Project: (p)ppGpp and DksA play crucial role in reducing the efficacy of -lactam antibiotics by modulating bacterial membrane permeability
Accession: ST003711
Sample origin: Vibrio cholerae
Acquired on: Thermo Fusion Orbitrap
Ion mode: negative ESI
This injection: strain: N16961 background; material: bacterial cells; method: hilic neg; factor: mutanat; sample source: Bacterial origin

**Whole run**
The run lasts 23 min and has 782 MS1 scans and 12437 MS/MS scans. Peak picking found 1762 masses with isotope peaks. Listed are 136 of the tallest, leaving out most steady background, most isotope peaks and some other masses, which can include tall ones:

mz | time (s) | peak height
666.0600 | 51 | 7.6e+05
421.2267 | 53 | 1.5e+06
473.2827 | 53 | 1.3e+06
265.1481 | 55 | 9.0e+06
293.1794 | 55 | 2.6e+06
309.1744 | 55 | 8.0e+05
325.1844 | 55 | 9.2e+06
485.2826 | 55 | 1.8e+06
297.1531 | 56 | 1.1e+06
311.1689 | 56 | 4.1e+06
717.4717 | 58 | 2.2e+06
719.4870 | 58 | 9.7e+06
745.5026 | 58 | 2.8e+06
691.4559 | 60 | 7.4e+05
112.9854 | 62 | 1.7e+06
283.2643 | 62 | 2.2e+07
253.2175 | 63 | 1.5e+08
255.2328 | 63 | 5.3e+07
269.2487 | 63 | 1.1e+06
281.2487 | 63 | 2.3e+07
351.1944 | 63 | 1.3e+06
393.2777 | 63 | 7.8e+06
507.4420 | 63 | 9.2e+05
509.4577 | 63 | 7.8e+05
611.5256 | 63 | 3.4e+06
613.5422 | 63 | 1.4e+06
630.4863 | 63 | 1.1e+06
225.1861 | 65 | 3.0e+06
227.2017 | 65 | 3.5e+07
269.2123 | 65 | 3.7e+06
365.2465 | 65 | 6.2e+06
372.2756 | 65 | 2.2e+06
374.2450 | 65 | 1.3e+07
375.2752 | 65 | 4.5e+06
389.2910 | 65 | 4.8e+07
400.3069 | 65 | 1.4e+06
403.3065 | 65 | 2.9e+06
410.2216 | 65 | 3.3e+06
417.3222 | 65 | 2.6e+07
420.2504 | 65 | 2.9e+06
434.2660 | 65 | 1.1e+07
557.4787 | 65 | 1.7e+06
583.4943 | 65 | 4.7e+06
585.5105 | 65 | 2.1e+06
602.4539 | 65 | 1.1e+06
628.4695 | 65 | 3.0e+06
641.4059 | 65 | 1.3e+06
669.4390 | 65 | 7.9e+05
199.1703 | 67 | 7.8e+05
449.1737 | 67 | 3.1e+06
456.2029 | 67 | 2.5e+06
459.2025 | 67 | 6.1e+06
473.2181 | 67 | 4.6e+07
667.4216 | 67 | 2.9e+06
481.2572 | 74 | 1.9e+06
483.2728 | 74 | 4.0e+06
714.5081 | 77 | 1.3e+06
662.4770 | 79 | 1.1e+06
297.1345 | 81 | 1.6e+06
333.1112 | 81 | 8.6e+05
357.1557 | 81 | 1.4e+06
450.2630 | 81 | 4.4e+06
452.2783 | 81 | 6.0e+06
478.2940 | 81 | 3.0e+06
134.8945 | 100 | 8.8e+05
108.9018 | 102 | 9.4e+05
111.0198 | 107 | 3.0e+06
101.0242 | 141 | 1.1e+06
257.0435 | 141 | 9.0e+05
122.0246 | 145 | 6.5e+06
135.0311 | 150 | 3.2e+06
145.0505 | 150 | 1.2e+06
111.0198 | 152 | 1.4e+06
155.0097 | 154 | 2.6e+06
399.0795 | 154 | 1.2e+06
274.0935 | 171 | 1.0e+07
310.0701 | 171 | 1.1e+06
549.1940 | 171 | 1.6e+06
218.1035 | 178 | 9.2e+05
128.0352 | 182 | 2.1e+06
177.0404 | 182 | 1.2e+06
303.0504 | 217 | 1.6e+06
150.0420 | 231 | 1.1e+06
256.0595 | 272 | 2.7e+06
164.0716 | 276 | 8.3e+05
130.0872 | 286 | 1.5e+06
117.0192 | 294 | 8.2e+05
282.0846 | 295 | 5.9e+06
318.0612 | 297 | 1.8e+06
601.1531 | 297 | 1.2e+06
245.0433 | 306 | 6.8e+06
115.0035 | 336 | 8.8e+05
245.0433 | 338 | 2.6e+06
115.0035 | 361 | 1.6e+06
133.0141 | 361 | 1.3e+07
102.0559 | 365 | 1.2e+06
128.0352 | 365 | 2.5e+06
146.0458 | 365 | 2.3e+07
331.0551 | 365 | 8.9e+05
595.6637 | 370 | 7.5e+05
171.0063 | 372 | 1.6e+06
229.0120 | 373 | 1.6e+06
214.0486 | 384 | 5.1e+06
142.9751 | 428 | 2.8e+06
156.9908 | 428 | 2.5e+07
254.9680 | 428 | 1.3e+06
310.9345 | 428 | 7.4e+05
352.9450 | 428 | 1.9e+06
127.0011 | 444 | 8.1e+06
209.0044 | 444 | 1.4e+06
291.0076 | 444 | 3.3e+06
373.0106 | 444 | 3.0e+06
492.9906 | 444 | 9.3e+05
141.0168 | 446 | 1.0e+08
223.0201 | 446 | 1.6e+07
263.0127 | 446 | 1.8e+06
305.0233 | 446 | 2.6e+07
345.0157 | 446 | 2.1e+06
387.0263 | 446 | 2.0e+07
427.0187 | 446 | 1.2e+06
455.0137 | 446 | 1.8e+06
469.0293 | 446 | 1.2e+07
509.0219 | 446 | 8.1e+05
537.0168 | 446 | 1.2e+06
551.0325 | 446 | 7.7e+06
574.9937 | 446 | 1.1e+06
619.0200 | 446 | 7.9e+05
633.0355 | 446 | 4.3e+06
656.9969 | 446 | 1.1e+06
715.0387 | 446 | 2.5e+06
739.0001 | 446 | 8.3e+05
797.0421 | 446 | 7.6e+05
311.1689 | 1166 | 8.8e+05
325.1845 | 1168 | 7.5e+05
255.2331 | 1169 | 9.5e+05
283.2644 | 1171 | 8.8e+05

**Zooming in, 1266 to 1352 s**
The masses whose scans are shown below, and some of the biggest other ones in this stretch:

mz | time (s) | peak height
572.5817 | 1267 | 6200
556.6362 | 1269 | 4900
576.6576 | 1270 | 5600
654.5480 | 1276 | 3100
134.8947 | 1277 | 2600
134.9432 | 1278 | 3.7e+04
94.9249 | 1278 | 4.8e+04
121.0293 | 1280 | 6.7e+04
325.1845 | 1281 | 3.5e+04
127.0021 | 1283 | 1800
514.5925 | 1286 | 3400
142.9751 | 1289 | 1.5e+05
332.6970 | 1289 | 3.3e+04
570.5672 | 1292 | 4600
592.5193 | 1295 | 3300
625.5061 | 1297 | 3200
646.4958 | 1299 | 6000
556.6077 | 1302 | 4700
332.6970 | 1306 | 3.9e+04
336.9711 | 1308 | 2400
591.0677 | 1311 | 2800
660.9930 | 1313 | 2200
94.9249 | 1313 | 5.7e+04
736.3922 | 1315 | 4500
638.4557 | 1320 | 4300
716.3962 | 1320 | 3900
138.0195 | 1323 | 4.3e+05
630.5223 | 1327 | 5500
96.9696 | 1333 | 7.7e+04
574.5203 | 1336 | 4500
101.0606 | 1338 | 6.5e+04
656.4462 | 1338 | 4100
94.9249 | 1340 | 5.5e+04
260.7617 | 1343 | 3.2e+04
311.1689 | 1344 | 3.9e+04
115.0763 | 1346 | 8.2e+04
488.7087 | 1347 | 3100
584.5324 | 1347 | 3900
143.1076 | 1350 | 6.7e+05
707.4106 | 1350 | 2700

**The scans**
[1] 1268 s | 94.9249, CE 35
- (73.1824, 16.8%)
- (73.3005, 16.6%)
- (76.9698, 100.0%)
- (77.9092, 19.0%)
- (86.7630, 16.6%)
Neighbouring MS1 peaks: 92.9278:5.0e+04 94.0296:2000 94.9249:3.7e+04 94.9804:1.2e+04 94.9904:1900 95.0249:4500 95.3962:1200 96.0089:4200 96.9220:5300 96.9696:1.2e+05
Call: Reads as inorganic or metal-containing ion. This scan alone may not settle the call.

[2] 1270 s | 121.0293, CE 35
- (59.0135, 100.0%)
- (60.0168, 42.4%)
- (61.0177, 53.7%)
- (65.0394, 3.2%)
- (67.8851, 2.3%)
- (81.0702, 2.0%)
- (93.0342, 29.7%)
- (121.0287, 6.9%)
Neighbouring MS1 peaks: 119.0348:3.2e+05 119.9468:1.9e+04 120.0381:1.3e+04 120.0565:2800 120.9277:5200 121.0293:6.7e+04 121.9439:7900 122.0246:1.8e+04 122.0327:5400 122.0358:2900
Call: Precursor loses CO to 93.0342. C7H5O2-; most likely C7H6O2 as [M-H]-. No structure assigned.

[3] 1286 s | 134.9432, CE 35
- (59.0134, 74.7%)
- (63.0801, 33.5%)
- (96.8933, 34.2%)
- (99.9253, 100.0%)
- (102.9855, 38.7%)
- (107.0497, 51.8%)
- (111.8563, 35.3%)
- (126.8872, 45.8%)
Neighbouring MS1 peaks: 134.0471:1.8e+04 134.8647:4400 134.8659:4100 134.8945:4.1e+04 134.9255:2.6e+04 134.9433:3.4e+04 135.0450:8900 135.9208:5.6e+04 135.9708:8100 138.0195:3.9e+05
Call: Reads as inorganic or metal-containing ion. The spectrum may be mixed.

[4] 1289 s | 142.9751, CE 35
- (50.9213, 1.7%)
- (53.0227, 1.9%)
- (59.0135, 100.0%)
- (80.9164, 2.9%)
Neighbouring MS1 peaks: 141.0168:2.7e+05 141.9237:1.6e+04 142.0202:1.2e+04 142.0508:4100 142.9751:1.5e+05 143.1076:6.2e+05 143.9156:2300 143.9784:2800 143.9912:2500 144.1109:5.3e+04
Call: Tentative composition C2H4ClO5-. Another ion of the same compound would help confirm this. The spectrum may be mixed.

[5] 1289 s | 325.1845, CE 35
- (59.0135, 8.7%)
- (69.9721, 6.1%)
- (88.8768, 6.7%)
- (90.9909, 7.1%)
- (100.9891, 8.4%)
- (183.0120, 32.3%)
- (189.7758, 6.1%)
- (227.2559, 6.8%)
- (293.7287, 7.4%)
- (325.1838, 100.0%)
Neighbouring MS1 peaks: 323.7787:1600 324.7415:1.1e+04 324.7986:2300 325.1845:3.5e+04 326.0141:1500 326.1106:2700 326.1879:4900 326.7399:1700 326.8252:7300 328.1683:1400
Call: The ion is C18H29O3S-. This scan alone may not settle the call.

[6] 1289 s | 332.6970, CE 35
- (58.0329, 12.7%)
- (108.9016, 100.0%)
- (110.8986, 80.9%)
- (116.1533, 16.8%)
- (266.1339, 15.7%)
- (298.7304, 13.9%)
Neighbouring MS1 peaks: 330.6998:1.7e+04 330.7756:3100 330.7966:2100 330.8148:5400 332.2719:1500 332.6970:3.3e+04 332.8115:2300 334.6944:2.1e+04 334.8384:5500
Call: Reads as inorganic or metal-containing ion.

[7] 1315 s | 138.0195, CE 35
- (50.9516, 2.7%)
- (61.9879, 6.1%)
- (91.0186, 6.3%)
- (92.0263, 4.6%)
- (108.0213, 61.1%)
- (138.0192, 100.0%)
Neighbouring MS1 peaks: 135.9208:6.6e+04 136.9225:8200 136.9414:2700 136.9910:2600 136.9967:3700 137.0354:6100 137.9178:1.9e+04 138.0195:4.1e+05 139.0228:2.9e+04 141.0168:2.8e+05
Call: C6H4NO3-; most likely C6H5NO3 as [M-H]-. No structure assigned.

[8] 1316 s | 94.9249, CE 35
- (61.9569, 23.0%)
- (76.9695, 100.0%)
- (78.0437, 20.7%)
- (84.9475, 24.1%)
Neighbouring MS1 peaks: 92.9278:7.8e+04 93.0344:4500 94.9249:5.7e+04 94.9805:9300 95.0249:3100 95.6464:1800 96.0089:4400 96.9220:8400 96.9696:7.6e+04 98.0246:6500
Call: Reads as inorganic or metal-containing ion.

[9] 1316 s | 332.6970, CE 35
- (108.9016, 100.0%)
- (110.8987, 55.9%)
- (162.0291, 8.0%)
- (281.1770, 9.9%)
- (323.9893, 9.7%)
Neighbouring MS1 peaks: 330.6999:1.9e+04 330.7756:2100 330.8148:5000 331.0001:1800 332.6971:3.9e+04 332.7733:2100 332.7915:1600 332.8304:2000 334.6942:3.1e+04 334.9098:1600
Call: Reads as inorganic or metal-containing ion. This scan alone may not settle the call.

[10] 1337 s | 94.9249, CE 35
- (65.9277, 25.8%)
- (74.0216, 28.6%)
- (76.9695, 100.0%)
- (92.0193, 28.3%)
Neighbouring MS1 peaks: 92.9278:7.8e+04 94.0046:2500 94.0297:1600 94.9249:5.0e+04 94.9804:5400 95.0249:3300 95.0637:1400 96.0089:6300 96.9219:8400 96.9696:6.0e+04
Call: Reads as inorganic or metal-containing ion. This scan alone may not settle the call.

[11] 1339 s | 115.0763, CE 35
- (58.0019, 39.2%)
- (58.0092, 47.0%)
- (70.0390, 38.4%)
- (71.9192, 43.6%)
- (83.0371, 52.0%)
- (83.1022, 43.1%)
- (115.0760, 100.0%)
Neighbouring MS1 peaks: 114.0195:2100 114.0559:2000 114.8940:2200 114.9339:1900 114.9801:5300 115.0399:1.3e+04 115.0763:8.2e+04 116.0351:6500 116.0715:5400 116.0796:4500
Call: Tentative composition C6H11O2-. This scan alone may not settle the call. Some main peaks are unassigned, so the spectrum may be mixed.

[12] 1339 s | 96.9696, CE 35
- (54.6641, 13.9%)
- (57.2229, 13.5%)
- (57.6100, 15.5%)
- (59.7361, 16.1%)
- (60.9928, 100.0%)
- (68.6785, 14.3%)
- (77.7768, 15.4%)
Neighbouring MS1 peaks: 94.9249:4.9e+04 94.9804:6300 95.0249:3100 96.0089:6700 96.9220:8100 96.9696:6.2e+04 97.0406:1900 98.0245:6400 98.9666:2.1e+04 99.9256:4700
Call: Precursor loses HCl to 60.9928. Tentative composition CH2ClO3-. This scan alone may not settle the call.
Ranked candidates:
  Carbonic acid, O=C(O)O as [M+Cl]-: 0.20
  chloromethanetriol, OC(O)(O)Cl as [M-H]-: 0.09
  not listed: 0.71

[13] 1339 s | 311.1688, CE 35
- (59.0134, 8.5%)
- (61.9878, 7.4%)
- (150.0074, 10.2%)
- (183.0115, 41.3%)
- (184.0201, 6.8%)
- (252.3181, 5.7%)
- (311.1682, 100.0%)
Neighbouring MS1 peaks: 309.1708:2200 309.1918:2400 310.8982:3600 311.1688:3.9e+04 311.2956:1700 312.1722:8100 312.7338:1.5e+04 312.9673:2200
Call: The ion is C17H27O3S-. This scan alone may not settle the call.

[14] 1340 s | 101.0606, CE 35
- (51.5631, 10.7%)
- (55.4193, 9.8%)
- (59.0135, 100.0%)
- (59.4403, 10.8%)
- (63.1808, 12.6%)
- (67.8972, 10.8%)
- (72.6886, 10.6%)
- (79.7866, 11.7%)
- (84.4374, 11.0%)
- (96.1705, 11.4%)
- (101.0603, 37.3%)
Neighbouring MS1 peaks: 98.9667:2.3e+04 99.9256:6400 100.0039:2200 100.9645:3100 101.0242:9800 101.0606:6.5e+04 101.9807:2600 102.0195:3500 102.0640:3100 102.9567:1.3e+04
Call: Precursor loses C3H6 to 59.0135. Tentative composition C5H9O2-.

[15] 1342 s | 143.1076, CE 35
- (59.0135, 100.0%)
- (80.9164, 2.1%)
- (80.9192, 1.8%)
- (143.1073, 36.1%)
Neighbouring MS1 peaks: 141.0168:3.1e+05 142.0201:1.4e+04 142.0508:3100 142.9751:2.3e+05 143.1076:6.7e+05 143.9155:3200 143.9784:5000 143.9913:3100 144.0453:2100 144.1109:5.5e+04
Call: C8H15O2-; most likely C8H16O2 as [M-H]-. No structure assigned.
Ranked candidates for C8H16O2 [M-H]-:
  Hexyl acetate, CCCCCCOC(C)=O: 0.15
  octanoate, CCCCCCCC(=O)O: 0.10
  not listed: 0.75

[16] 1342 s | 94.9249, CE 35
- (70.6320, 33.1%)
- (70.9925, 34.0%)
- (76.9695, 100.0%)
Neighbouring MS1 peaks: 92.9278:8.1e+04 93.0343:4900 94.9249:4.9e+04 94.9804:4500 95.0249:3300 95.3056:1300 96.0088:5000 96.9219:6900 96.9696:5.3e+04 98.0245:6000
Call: Reads as inorganic or metal-containing ion. This scan alone may not settle the call.

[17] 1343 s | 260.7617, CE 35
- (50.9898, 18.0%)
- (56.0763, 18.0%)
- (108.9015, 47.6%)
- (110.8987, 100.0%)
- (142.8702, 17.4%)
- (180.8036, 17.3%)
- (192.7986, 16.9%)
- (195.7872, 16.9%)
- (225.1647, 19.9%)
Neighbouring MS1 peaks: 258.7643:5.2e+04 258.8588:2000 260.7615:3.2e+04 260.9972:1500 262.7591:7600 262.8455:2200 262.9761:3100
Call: Reads as inorganic or metal-containing ion.

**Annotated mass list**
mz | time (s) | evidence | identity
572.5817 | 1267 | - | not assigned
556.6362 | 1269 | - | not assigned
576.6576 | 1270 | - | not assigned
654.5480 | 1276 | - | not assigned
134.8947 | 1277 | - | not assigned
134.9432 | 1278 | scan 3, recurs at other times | probably an inorganic or metal-containing ion (perhaps background, or a peak's tail)
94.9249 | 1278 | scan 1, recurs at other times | probably an inorganic or metal-containing ion (perhaps background, or a peak's tail)
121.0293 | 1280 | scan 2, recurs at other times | probably C7H6O2 [M-H]- (perhaps background, or a peak's tail)
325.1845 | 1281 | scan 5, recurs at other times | probably C18H29O3S- (perhaps background, or a peak's tail)
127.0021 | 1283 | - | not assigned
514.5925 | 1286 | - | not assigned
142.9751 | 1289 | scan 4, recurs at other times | tentatively C2H4ClO5- (the spectrum may be mixed) (perhaps background, or a peak's tail)
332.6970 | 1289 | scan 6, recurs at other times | probably an inorganic or metal-containing ion (perhaps background, or a peak's tail)
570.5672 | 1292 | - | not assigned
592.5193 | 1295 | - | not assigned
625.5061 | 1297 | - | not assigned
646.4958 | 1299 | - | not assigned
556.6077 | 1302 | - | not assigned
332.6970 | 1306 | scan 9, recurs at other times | probably an inorganic or metal-containing ion (perhaps background, or a peak's tail)
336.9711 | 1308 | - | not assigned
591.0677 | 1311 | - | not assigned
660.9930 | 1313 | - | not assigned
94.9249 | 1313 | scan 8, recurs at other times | probably an inorganic or metal-containing ion (perhaps background, or a peak's tail)
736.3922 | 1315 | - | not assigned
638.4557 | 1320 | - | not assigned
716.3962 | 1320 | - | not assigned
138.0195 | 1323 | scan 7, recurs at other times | probably C6H5NO3 [M-H]- (perhaps background, or a peak's tail)
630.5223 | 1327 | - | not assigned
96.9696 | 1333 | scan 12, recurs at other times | tentatively CH2ClO3- (perhaps background, or a peak's tail)
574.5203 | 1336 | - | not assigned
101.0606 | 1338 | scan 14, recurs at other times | tentatively C5H9O2- (perhaps background, or a peak's tail)
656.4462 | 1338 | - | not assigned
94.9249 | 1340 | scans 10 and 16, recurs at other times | probably an inorganic or metal-containing ion (perhaps background, or a peak's tail)
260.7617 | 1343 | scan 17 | probably an inorganic or metal-containing ion
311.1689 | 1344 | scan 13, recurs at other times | probably C17H27O3S- (perhaps background, or a peak's tail)
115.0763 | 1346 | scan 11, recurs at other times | tentatively C6H11O2- (the spectrum may be mixed) (perhaps background, or a peak's tail)
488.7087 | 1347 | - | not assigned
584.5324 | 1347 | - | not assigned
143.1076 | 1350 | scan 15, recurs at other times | probably C8H16O2 [M-H]- (perhaps background, or a peak's tail)
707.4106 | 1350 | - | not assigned